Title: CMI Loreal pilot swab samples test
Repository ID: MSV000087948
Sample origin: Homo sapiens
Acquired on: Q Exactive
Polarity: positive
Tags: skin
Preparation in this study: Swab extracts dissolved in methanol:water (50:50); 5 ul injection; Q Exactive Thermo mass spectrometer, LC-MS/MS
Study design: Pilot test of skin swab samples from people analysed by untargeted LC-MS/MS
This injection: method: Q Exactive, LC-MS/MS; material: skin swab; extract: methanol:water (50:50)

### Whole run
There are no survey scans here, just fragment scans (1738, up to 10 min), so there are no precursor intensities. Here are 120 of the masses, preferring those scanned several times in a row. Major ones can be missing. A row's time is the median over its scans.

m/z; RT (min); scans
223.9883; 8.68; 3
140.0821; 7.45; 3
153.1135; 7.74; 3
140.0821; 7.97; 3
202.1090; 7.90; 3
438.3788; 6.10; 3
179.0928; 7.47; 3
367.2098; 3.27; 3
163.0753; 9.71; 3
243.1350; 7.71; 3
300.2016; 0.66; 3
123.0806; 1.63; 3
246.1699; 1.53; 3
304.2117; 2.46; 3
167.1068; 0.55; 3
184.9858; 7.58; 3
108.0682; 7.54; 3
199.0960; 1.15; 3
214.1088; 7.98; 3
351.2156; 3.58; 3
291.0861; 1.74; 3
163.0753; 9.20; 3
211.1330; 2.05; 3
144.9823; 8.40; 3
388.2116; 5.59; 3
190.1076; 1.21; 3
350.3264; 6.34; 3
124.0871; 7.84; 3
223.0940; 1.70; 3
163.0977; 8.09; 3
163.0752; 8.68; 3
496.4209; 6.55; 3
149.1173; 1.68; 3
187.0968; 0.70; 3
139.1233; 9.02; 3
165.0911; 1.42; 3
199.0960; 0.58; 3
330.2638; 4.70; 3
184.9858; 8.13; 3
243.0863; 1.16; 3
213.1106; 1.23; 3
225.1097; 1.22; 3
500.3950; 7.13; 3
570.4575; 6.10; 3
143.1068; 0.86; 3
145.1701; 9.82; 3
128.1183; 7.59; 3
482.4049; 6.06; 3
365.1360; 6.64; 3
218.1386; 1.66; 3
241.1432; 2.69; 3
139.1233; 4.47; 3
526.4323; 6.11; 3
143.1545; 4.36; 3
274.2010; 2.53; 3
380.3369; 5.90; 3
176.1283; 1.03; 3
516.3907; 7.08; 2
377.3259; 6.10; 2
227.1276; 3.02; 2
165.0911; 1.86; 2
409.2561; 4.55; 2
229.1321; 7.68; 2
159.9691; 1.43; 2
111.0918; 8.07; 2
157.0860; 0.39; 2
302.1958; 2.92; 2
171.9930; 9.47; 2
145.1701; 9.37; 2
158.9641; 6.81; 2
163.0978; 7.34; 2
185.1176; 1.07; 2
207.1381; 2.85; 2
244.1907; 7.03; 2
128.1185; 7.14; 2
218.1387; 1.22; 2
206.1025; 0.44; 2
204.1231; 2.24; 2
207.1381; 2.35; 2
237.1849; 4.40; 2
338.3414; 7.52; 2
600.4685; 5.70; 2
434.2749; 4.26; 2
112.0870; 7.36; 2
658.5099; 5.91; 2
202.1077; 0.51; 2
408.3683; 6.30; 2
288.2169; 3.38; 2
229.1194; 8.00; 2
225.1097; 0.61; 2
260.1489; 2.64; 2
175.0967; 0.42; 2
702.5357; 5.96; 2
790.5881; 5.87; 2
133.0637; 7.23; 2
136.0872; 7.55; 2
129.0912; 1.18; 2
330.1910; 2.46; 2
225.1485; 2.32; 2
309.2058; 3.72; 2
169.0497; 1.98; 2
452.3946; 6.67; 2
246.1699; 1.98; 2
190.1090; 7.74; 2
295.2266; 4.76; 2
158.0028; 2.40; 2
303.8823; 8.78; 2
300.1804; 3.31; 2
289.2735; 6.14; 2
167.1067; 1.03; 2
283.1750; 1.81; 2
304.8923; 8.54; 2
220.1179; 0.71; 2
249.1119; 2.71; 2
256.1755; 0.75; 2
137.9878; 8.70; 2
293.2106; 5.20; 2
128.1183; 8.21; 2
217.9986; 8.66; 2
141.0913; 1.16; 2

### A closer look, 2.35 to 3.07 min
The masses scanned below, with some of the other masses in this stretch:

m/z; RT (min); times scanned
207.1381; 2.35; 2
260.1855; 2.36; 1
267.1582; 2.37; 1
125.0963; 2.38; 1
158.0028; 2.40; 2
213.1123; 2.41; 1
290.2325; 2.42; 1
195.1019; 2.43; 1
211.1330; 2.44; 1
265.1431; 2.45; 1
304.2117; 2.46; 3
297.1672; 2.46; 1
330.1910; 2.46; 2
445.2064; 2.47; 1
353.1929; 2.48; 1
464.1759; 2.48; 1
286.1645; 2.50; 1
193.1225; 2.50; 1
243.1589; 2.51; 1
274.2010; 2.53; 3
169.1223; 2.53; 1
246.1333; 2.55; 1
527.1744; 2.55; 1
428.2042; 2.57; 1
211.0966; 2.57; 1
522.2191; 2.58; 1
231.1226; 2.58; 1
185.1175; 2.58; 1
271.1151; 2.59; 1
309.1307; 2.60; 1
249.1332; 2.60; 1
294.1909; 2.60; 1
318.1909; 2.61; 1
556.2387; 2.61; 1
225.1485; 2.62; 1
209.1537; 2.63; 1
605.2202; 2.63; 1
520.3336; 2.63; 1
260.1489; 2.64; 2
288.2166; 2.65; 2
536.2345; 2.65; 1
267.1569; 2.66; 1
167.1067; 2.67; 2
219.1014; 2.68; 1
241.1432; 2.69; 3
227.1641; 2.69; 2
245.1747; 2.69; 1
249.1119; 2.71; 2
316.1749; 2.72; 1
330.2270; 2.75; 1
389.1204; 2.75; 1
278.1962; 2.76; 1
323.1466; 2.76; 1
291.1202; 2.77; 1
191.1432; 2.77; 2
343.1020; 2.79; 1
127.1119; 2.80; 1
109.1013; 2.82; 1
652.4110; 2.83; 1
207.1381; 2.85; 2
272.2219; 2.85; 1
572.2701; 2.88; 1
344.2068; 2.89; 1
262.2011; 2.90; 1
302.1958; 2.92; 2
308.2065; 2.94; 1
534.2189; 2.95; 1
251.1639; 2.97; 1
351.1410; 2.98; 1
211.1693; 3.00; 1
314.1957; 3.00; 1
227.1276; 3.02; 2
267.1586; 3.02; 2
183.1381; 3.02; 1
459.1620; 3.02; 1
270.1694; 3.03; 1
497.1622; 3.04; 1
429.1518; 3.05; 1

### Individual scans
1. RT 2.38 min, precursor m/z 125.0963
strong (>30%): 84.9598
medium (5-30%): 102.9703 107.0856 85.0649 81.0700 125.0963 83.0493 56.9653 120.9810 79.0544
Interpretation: Ion C8H13O+, likely [M+H]+ of C8H12O; structure open. Some main peaks are unassigned, so the spectrum may be mixed.

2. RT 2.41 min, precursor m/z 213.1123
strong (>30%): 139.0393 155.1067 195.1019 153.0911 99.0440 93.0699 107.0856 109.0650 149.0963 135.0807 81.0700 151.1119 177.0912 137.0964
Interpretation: Mass differences fit H2O to 195.1019, C2H4O2 to 153.0911, CH2O2 + H2O to 149.0963, C5H8O4 to 81.0700. Small ions: 155.1067 C9H15O2+, 151.1119 C10H15O+, 149.0963 C10H13O+, 139.0393 C7H7O3+, 137.0964 C9H13O+, 135.0807 C9H11O+, 109.0650 C7H9O+, 107.0856 C8H11+, 99.0440 C5H7O2+, 93.0699 C7H9+, 81.0700 C6H9+.

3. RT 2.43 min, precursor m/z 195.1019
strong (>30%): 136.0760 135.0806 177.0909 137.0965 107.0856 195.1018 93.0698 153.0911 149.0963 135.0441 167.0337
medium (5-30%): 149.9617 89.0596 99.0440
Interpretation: Ion C11H15O3+, likely [M+H]+ of C11H14O3; structure open.
Assigned peaks: 93.0698 = C7H9+; 99.0440 = C5H7O2+; 107.0856 = C8H11+; 135.0441 = C8H7O2+; 135.0806 = C9H11O+; 137.0965 = C9H13O+; 149.0963 = C10H13O+; 153.0911 = C9H13O2+; 177.0909 = C11H13O2+; 195.1018 = C11H15O3+ (precursor)

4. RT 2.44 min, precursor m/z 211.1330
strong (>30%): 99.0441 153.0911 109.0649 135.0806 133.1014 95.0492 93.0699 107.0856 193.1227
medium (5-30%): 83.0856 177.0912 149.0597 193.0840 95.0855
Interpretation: The ion is C12H19O3+.
Assigned peaks: 83.0856 = C6H11+; 93.0699 = C7H9+; 95.0492 = C6H7O+; 95.0855 = C7H11+; 99.0441 = C5H7O2+; 107.0856 = C8H11+; 109.0649 = C7H9O+; 133.1014 = C10H13+; 135.0806 = C9H11O+; 149.0597 = C9H9O2+; 153.0911 = C9H13O2+; 177.0912 = C11H13O2+; 193.1227 = C12H17O2+

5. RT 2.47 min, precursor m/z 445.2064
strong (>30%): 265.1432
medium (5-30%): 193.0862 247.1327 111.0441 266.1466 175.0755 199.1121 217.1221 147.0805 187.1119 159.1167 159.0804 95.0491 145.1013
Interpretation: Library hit: CC(C=CC1(O)C2(C)COC1(C)CC(OC1OC(CO)C(O)C(O)C1O)C2)=CC(=O)O; C21H32O10; [M+H]+. Regioisomers cannot be ruled out by MS2. Compound class: Lipids and lipid-like molecules / Prenol lipids.
Assigned peaks: 95.0491 = C6H7O+; 111.0441 = C6H7O2+; 145.1013 = C11H13+; 147.0805 = C10H11O+; 159.0804 = C11H11O+; 159.1167 = C12H15+; 175.0755 = C11H11O2+; 187.1119 = C13H15O+; 193.0862 = C11H13O3+; 199.1121 = C14H15O+; 217.1221 = C14H17O2+; 247.1327 = C15H19O3+; 265.1432 = C15H21O4+

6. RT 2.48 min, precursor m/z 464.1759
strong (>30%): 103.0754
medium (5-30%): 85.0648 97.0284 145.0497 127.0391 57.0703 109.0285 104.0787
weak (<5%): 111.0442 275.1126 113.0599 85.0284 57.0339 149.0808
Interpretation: Ion C19H30NO12+, likely [M+NH4]+ of C19H26O12; structure open. Likely class: Organooxygen compounds.
Assigned peaks: 57.0703 = C4H9+; 85.0648 = C5H9O+; 97.0284 = C5H5O2+; 103.0754 = C5H11O2+; 109.0285 = C6H5O2+; 111.0442 = C6H7O2+; 113.0599 = C6H9O2+; 127.0391 = C6H7O3+; 145.0497 = C6H9O4+; 275.1126 = C12H19O7+

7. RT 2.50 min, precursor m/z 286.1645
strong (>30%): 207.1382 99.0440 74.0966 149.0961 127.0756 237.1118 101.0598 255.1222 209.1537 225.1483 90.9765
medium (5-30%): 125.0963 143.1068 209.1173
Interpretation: Ion formula probably C14H24NO5+.
Assigned peaks: 99.0440 = C5H7O2+; 101.0598 = C5H9O2+; 125.0963 = C8H13O+; 127.0756 = C7H11O2+; 143.1068 = C8H15O2+; 149.0961 = C10H13O+; 207.1382 = C13H19O2+; 209.1173 = C12H17O3+; 209.1537 = C13H21O2+; 225.1483 = C13H21O3+; 237.1118 = C13H17O4+; 255.1222 = C13H19O5+

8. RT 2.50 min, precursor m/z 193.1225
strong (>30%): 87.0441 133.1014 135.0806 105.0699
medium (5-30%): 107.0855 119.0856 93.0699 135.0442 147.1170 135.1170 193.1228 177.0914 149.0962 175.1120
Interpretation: The ion is C12H17O2+.
Assigned peaks: 87.0441 = C4H7O2+; 93.0699 = C7H9+; 105.0699 = C8H9+; 107.0855 = C8H11+; 119.0856 = C9H11+; 133.1014 = C10H13+; 135.0442 = C8H7O2+; 135.0806 = C9H11O+; 135.1170 = C10H15+; 147.1170 = C11H15+; 149.0962 = C10H13O+; 175.1120 = C12H15O+; 177.0914 = C11H13O2+; 193.1228 = C12H17O2+ (precursor)

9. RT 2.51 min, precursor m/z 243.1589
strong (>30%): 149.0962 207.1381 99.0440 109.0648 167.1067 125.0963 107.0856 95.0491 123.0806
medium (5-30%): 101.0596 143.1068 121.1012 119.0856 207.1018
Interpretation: The ion is C13H23O4+.
Assigned peaks: 95.0491 = C6H7O+; 99.0440 = C5H7O2+; 101.0596 = C5H9O2+; 107.0856 = C8H11+; 109.0648 = C7H9O+; 119.0856 = C9H11+; 121.1012 = C9H13+; 123.0806 = C8H11O+; 125.0963 = C8H13O+; 143.1068 = C8H15O2+; 149.0962 = C10H13O+; 167.1067 = C10H15O2+; 207.1381 = C13H19O2+

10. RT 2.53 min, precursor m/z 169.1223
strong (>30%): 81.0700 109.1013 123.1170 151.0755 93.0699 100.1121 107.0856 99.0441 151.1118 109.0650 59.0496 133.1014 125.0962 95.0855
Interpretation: Ion C10H17O2+, likely [M+H]+ of C10H16O2; structure open.
Structure candidates for C10H16O2 [M+H]+, most likely first: Jasmine lactone, CCC=CCC1CCCC(=O)O1 38%; Geranic acid, CC(C)=CCCC(C)=CC(=O)O 6%; 1-hydroxylimonen-2-one, C=C(C)C1CCC(C)(O)C(=O)C1 5%; 8-oxogeraniol, CC(C=O)=CCCC(C)=CCO 3%; other 48%
Assigned peaks: 59.0496 = C3H7O+; 81.0700 = C6H9+; 93.0699 = C7H9+; 95.0855 = C7H11+; 99.0441 = C5H7O2+; 107.0856 = C8H11+; 109.0650 = C7H9O+; 109.1013 = C8H13+; 123.1170 = C9H15+; 125.0962 = C8H13O+; 133.1014 = C10H13+; 151.1118 = C10H15O+

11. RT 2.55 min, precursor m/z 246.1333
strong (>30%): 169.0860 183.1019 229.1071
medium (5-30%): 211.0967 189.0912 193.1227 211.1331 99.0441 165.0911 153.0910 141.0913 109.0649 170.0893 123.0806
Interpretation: Ion C11H20NO5+, likely [M+NH4]+ of C11H16O5; structure open.
Assigned peaks: 99.0441 = C5H7O2+; 109.0649 = C7H9O+; 123.0806 = C8H11O+; 141.0913 = C8H13O2+; 153.0910 = C9H13O2+; 165.0911 = C10H13O2+; 169.0860 = C9H13O3+; 183.1019 = C10H15O3+; 211.0967 = C11H15O4+; 229.1071 = C11H17O5+

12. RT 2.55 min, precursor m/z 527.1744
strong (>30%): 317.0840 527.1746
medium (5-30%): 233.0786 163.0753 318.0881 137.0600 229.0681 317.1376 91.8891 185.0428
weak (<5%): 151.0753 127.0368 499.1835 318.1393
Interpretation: Ion C22H32NaO13+, likely [M+Na]+ of C22H32O13; structure open.
Structure candidates for C22H32O13 [M+Na]+, most likely first: COc1cc(C=CCO)cc(OC)c1OC1OC(COC2OCC(O)(CO)C2O)C(O)C(O)C1O 17%; other 83%
Assigned peaks: 127.0368 = C4H8NaO3+; 137.0600 = C8H9O2+; 151.0753 = C9H11O2+; 163.0753 = C10H11O2+; 185.0428 = C6H10NaO5+; 229.0681 = C8H14NaO6+; 233.0786 = C11H14NaO4+; 317.0840 = C11H18NaO9+; 317.1376 = C18H21O5+; 527.1746 = C22H32NaO13+ (precursor)

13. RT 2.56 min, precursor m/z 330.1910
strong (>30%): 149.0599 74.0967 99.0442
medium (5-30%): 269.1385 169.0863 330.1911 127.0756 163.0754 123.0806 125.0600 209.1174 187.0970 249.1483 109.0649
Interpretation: The ion is C16H28NO6+.
Assigned peaks: 99.0442 = C5H7O2+; 109.0649 = C7H9O+; 123.0806 = C8H11O+; 125.0600 = C7H9O2+; 127.0756 = C7H11O2+; 149.0599 = C9H9O2+; 163.0754 = C10H11O2+; 169.0863 = C9H13O3+; 187.0970 = C9H15O4+; 209.1174 = C12H17O3+; 249.1483 = C15H21O3+; 269.1385 = C14H21O5+; 330.1911 = C16H28NO6+ (precursor)

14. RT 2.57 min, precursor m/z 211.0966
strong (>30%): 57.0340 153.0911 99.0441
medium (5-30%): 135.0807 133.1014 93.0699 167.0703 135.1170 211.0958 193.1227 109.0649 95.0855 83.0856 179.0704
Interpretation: Elutes with scan 11, and the two masses fit one molecule, C11H16O5, as [M+NH4]+ there and [M+H-H2O]+ here. The ion is then C11H15O4+.
Assigned peaks: 57.0340 = C3H5O+; 83.0856 = C6H11+; 93.0699 = C7H9+; 95.0855 = C7H11+; 99.0441 = C5H7O2+; 109.0649 = C7H9O+; 133.1014 = C10H13+; 135.0807 = C9H11O+; 153.0911 = C9H13O2+; 167.0703 = C9H11O3+; 179.0704 = C10H11O3+; 211.0958 = C11H15O4+ (precursor)

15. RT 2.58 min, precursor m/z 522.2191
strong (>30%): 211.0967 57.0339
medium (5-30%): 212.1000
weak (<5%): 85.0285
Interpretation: Appears at about the same time as scan 12, and together they fit one molecule, C22H32O13, as [M+Na]+ there and [M+NH4]+ here. The ion is then C22H36NO13+.
Assigned peaks: 57.0339 = C3H5O+; 211.0967 = C11H15O4+

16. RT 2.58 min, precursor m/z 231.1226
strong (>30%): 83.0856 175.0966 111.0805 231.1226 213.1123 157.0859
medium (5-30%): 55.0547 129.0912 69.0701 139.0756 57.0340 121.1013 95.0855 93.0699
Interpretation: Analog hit: Suberyl glycine | O=C(O)CCCCCCC(=O)NCC(=O)O | [M+H]+ | delta -0.9952 | +CH -N. Ion C11H19O5+, neutral C11H18O5. The link is tentative.
Assigned peaks: 55.0547 = C4H7+; 69.0701 = C5H9+; 83.0856 = C6H11+; 93.0699 = C7H9+; 95.0855 = C7H11+; 111.0805 = C7H11O+; 129.0912 = C7H13O2+; 139.0756 = C8H11O2+; 157.0859 = C8H13O3+; 175.0966 = C8H15O4+; 213.1123 = C11H17O4+; 231.1226 = C11H19O5+ (precursor)

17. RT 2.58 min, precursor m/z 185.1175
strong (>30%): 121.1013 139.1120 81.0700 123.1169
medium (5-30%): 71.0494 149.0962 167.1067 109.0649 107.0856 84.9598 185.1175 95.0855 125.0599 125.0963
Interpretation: Ion C10H17O3+, likely [M+H]+ of C10H16O3; structure open.
Assigned peaks: 71.0494 = C4H7O+; 81.0700 = C6H9+; 95.0855 = C7H11+; 107.0856 = C8H11+; 109.0649 = C7H9O+; 121.1013 = C9H13+; 123.1169 = C9H15+; 125.0599 = C7H9O2+; 125.0963 = C8H13O+; 139.1120 = C9H15O+; 149.0962 = C10H13O+; 167.1067 = C10H15O2+; 185.1175 = C10H17O3+ (precursor)

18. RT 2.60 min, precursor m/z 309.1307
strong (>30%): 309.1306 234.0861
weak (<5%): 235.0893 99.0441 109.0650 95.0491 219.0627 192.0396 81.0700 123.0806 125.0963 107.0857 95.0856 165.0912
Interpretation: Ion C14H22NaO6+, likely [M+Na]+ of C14H22O6; structure open. Likely class: Benzene and substituted derivatives.
Structure candidates for C14H22O6 [M+Na]+, most likely first: COc1cc(CCCO)cc(OC)c1OC(CO)CO 52%; other 48%
Assigned peaks: 81.0700 = C6H9+; 95.0491 = C6H7O+; 95.0856 = C7H11+; 99.0441 = C5H7O2+; 107.0857 = C8H11+; 109.0650 = C7H9O+; 123.0806 = C8H11O+; 125.0963 = C8H13O+; 165.0912 = C10H13O2+; 219.0627 = C10H12NaO4+; 234.0861 = C11H15NaO4+•; 309.1306 = C14H22NaO6+ (precursor)

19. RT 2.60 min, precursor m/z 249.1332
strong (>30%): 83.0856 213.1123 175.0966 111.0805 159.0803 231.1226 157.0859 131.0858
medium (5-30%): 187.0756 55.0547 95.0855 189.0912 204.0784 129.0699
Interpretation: A weak lead: MG 8:1;O2, C11H20O6, [M+H]+.
Assigned peaks: 55.0547 = C4H7+; 83.0856 = C6H11+; 95.0855 = C7H11+; 111.0805 = C7H11O+; 129.0699 = C10H9+; 131.0858 = C10H11+; 157.0859 = C8H13O3+; 159.0803 = C11H11O+; 175.0966 = C8H15O4+; 213.1123 = C11H17O4+; 231.1226 = C11H19O5+

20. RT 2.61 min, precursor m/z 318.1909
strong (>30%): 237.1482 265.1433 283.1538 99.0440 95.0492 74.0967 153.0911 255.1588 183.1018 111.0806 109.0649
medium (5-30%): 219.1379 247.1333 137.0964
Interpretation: The ion is C15H28NO6+.
Assigned peaks: 95.0492 = C6H7O+; 99.0440 = C5H7O2+; 109.0649 = C7H9O+; 111.0806 = C7H11O+; 137.0964 = C9H13O+; 153.0911 = C9H13O2+; 183.1018 = C10H15O3+; 219.1379 = C14H19O2+; 237.1482 = C14H21O3+; 247.1333 = C15H19O3+; 255.1588 = C14H23O4+; 265.1433 = C15H21O4+; 283.1538 = C15H23O5+

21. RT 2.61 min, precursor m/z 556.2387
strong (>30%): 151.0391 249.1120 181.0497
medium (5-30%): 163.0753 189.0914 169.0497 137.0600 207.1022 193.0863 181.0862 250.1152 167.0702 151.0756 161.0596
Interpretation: Ion C26H38NO12+, likely [M+NH4]+ of C26H34O12; structure open.
Assigned peaks: 137.0600 = C8H9O2+; 151.0391 = C8H7O3+; 151.0756 = C9H11O2+; 161.0596 = C10H9O2+; 163.0753 = C10H11O2+; 167.0702 = C9H11O3+; 169.0497 = C8H9O4+; 181.0497 = C9H9O4+; 181.0862 = C10H13O3+; 189.0914 = C12H13O2+; 193.0863 = C11H13O3+; 207.1022 = C12H15O3+; 249.1120 = C14H17O4+

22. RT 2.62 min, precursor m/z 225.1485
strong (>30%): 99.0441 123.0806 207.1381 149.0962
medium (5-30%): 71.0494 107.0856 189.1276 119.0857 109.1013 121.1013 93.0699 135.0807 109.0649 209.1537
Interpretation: The ion is C13H21O3+.
Assigned peaks: 71.0494 = C4H7O+; 93.0699 = C7H9+; 99.0441 = C5H7O2+; 107.0856 = C8H11+; 109.0649 = C7H9O+; 109.1013 = C8H13+; 119.0857 = C9H11+; 121.1013 = C9H13+; 123.0806 = C8H11O+; 135.0807 = C9H11O+; 149.0962 = C10H13O+; 189.1276 = C13H17O+; 207.1381 = C13H19O2+

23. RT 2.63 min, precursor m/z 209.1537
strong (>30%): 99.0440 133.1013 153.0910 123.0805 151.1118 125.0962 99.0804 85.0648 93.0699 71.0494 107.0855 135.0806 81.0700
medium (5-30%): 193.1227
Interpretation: The ion is C13H21O2+.
Assigned peaks: 71.0494 = C4H7O+; 81.0700 = C6H9+; 85.0648 = C5H9O+; 93.0699 = C7H9+; 99.0440 = C5H7O2+; 99.0804 = C6H11O+; 107.0855 = C8H11+; 123.0805 = C8H11O+; 125.0962 = C8H13O+; 133.1013 = C10H13+; 135.0806 = C9H11O+; 151.1118 = C10H15O+; 153.0910 = C9H13O2+; 193.1227 = C12H17O2+

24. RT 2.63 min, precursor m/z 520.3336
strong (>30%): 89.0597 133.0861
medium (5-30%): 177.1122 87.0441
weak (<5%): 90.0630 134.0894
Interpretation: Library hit: undecaethylene glycol; C22H46O12; [M+NH4]+; OCCOCCOCCOCCOCCOCCOCCOCCOCCOCCOCCO. Compound class: Organic oxygen compounds / Organooxygen compounds.
Assigned peaks: 87.0441 = C4H7O2+; 89.0597 = C4H9O2+ (piece *CCOCCO); 133.0861 = C6H13O3+ (piece *CCOCCOCCO); 177.1122 = C8H17O4+ (piece *CCOCCOCCOCCO)

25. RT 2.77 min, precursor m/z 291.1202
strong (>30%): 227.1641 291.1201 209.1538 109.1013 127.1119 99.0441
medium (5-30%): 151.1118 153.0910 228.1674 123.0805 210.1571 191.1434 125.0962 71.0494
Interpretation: Ion C14H20NaO5+, likely [M+Na]+ of C14H20O5; structure open.
Assigned peaks: 71.0494 = C4H7O+; 99.0441 = C5H7O2+; 109.1013 = C8H13+; 123.0805 = C8H11O+; 125.0962 = C8H13O+; 127.1119 = C8H15O+; 151.1118 = C10H15O+; 153.0910 = C9H13O2+; 291.1201 = C14H20NaO5+ (precursor)

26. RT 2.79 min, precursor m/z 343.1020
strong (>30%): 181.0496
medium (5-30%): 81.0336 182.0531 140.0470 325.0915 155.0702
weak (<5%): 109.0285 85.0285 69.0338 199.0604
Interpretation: [M+H-H2O]+ of C15H20O10; a weak lead is COc1cc(C(=O)OCC2OC(O)C(O)C(O)C2O)cc(OC)c1O or something close to it. Likely class: Tannins.
Assigned peaks: 81.0336 = C5H5O+; 109.0285 = C6H5O2+; 155.0702 = C8H11O3+; 181.0496 = C9H9O4+; 325.0915 = C15H17O8+

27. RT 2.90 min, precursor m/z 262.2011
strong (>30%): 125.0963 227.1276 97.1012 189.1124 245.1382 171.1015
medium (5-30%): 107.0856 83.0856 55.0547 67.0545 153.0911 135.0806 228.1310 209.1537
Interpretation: Ion formula probably C13H28NO4+.
Assigned peaks: 55.0547 = C4H7+; 67.0545 = C5H7+; 83.0856 = C6H11+; 97.1012 = C7H13+; 107.0856 = C8H11+; 125.0963 = C8H13O+; 135.0806 = C9H11O+; 189.1124 = C9H17O4+; 209.1537 = C13H21O2+

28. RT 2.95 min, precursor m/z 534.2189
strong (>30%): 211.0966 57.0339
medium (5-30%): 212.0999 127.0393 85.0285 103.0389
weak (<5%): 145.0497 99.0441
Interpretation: Ion C23H36NO13+, likely [M+NH4]+ of C23H32O13; structure open.
Assigned peaks: 57.0339 = C3H5O+; 85.0285 = C4H5O2+; 103.0389 = C4H7O3+; 127.0393 = C6H7O3+; 211.0966 = C11H15O4+

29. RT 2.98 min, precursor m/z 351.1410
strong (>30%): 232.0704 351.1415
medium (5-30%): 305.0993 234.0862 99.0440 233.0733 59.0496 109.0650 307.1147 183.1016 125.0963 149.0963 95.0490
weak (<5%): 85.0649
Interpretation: Ion formula probably C16H24NaO7+. This ion alone may not settle the call.
Assigned peaks: 59.0496 = C3H7O+; 85.0649 = C5H9O+; 95.0490 = C6H7O+; 99.0440 = C5H7O2+; 109.0650 = C7H9O+; 125.0963 = C8H13O+; 149.0963 = C10H13O+; 183.1016 = C10H15O3+; 232.0704 = C11H13NaO4+•; 234.0862 = C11H15NaO4+•; 305.0993 = C14H18NaO6+; 307.1147 = C14H20NaO6+; 351.1415 = C16H24NaO7+ (precursor)

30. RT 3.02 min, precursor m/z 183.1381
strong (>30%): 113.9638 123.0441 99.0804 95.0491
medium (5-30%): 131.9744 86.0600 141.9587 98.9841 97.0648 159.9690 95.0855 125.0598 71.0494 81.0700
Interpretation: Ion C11H19O2+, likely [M+H]+ of C11H18O2; structure open. Some main peaks are unassigned, so the spectrum may be mixed.

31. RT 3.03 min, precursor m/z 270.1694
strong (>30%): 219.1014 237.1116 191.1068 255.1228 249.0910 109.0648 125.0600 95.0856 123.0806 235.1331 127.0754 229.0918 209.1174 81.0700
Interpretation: Mass differences fit H2O + NH3 to 235.1331. Tentative formulas, best first: C14H24NO4+, score 0.61. If C14H24NO4+: peaks explained: 235.1331 C14H19O3+, 209.1174 C12H17O3+, 191.1068 C12H15O2+, 127.0754 C7H11O2+, 125.0600 C7H9O2+, 123.0806 C8H11O+, 109.0648 C7H9O+, 95.0856 C7H11+, 81.0700 C6H9+.

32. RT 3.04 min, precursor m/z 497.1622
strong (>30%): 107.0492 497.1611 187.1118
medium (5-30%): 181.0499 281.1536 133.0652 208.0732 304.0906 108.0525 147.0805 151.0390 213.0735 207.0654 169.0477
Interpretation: Ion C21H30NaO12+, likely [M+Na]+ of C21H30O12; structure open. This ion alone may not settle the call.
Assigned peaks: 107.0492 = C7H7O+; 133.0652 = C9H9O+; 147.0805 = C10H11O+; 151.0390 = C8H7O3+; 169.0477 = C6H10NaO4+; 181.0499 = C9H9O4+; 187.1118 = C13H15O+; 207.0654 = C11H11O4+; 208.0732 = C11H12O4+•; 213.0735 = C8H14NaO5+; 281.1536 = C19H21O2+; 497.1611 = C21H30NaO12+ (precursor)

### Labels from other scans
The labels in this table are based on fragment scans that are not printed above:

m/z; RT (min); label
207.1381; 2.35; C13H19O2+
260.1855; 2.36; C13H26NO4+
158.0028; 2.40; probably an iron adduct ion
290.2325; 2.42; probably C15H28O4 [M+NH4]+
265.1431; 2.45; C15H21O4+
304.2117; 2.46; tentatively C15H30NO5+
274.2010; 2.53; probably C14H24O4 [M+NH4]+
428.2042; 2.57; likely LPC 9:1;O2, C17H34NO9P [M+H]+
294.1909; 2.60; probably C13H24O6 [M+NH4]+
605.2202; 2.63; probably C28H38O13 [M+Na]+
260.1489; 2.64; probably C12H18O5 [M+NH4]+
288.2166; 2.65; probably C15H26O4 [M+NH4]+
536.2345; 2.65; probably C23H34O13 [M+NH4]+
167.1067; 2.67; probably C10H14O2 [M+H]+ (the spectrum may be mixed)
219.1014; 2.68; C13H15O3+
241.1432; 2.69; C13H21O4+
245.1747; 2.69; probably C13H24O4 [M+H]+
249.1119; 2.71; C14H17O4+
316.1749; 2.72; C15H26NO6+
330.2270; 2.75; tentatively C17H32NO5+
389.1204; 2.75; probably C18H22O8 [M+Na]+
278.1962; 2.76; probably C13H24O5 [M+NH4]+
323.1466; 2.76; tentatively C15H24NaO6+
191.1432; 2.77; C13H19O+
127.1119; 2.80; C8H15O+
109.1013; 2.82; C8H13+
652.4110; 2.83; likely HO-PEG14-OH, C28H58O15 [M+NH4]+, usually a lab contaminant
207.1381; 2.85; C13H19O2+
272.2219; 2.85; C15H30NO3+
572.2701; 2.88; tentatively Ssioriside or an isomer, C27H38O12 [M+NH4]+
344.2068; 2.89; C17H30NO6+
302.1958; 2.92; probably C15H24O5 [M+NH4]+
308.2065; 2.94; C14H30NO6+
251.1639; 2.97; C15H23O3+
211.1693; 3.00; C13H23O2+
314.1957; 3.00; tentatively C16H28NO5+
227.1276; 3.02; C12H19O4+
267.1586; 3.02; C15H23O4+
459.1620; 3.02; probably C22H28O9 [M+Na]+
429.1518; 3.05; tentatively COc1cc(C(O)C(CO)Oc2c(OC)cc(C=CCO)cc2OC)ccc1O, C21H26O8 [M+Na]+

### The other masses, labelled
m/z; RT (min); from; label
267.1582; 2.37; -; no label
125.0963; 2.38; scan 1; probably C8H12O [M+H]+ (the spectrum may be mixed)
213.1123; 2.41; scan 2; no label
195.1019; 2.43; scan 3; probably C11H14O3 [M+H]+
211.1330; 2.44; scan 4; C12H19O3+
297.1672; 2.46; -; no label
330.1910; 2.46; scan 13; C16H28NO6+
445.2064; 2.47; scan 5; putatively CC(C=CC1(O)C2(C)COC1(C)CC(OC1OC(CO)C(O)C(O)C1O)C2)=CC(=O)O or an isomer, C21H32O10 [M+H]+
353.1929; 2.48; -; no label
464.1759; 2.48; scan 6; probably C19H26O12 [M+NH4]+
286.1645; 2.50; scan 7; tentatively C14H24NO5+
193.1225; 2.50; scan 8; C12H17O2+
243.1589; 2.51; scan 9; C13H23O4+
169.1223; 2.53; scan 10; probably C10H16O2 [M+H]+
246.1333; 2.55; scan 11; probably C11H16O5 [M+NH4]+
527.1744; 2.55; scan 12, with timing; probably [M+Na]+ of the molecule that gives 522.2191 (C22H32O13)
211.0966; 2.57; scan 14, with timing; probably [M+H-H2O]+ of the molecule that gives 246.1333 (C11H16O5)
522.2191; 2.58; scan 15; probably C22H32O13 [M+NH4]+
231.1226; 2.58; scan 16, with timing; probably [M+H-H2O]+ of the molecule that gives 249.1332 (tentatively MG 8:1;O2)
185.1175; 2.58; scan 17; probably C10H16O3 [M+H]+
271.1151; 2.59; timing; probably [M+Na]+ of the molecule that gives 249.1332 (tentatively MG 8:1;O2)
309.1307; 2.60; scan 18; probably C14H22O6 [M+Na]+
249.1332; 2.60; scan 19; tentatively MG 8:1;O2, C11H20O6 [M+H]+
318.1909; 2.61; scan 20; C15H28NO6+
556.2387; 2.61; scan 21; probably C26H34O12 [M+NH4]+
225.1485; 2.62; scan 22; C13H21O3+
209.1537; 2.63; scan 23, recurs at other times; C13H21O2+ (perhaps background, or a peak's tail)
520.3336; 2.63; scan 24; putatively undecaethylene glycol, C22H46O12 [M+NH4]+, usually a lab contaminant
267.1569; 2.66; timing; probably [M+Na]+ of the molecule that gives 245.1747 (C13H24O4)
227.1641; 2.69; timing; probably [M+H-H2O]+ of the molecule that gives 245.1747 (C13H24O4)
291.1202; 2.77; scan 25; probably C14H20O5 [M+Na]+
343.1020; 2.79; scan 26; tentatively COc1cc(C(=O)OCC2OC(O)C(O)C(O)C2O)cc(OC)c1O or an isomer, C15H20O10 [M+H-H2O]+
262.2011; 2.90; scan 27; tentatively C13H28NO4+
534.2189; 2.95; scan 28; probably C23H32O13 [M+NH4]+
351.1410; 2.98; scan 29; tentatively C16H24NaO7+
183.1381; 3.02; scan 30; probably C11H18O2 [M+H]+ (the spectrum may be mixed)
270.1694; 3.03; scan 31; no label
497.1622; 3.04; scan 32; probably C21H30O12 [M+Na]+

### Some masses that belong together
- At 2.55 min, 2 masses probably come from one molecule, C11H16O5: 246.1333 [M+NH4]+ and 211.0966 [M+H-H2O]+.
- At 2.58 min, 2 masses probably come from one molecule, C22H32O13: 522.2191 [M+NH4]+ and 527.1744 [M+Na]+.
- At 2.60 min, 3 masses probably come from one molecule, tentatively MG 8:1;O2 (C11H20O6): 249.1332 [M+H]+, 271.1151 [M+Na]+ and 231.1226 [M+H-H2O]+.
- At 2.69 min, 3 masses probably come from one molecule, C13H24O4: 245.1747 [M+H]+, 267.1569 [M+Na]+ and 227.1641 [M+H-H2O]+.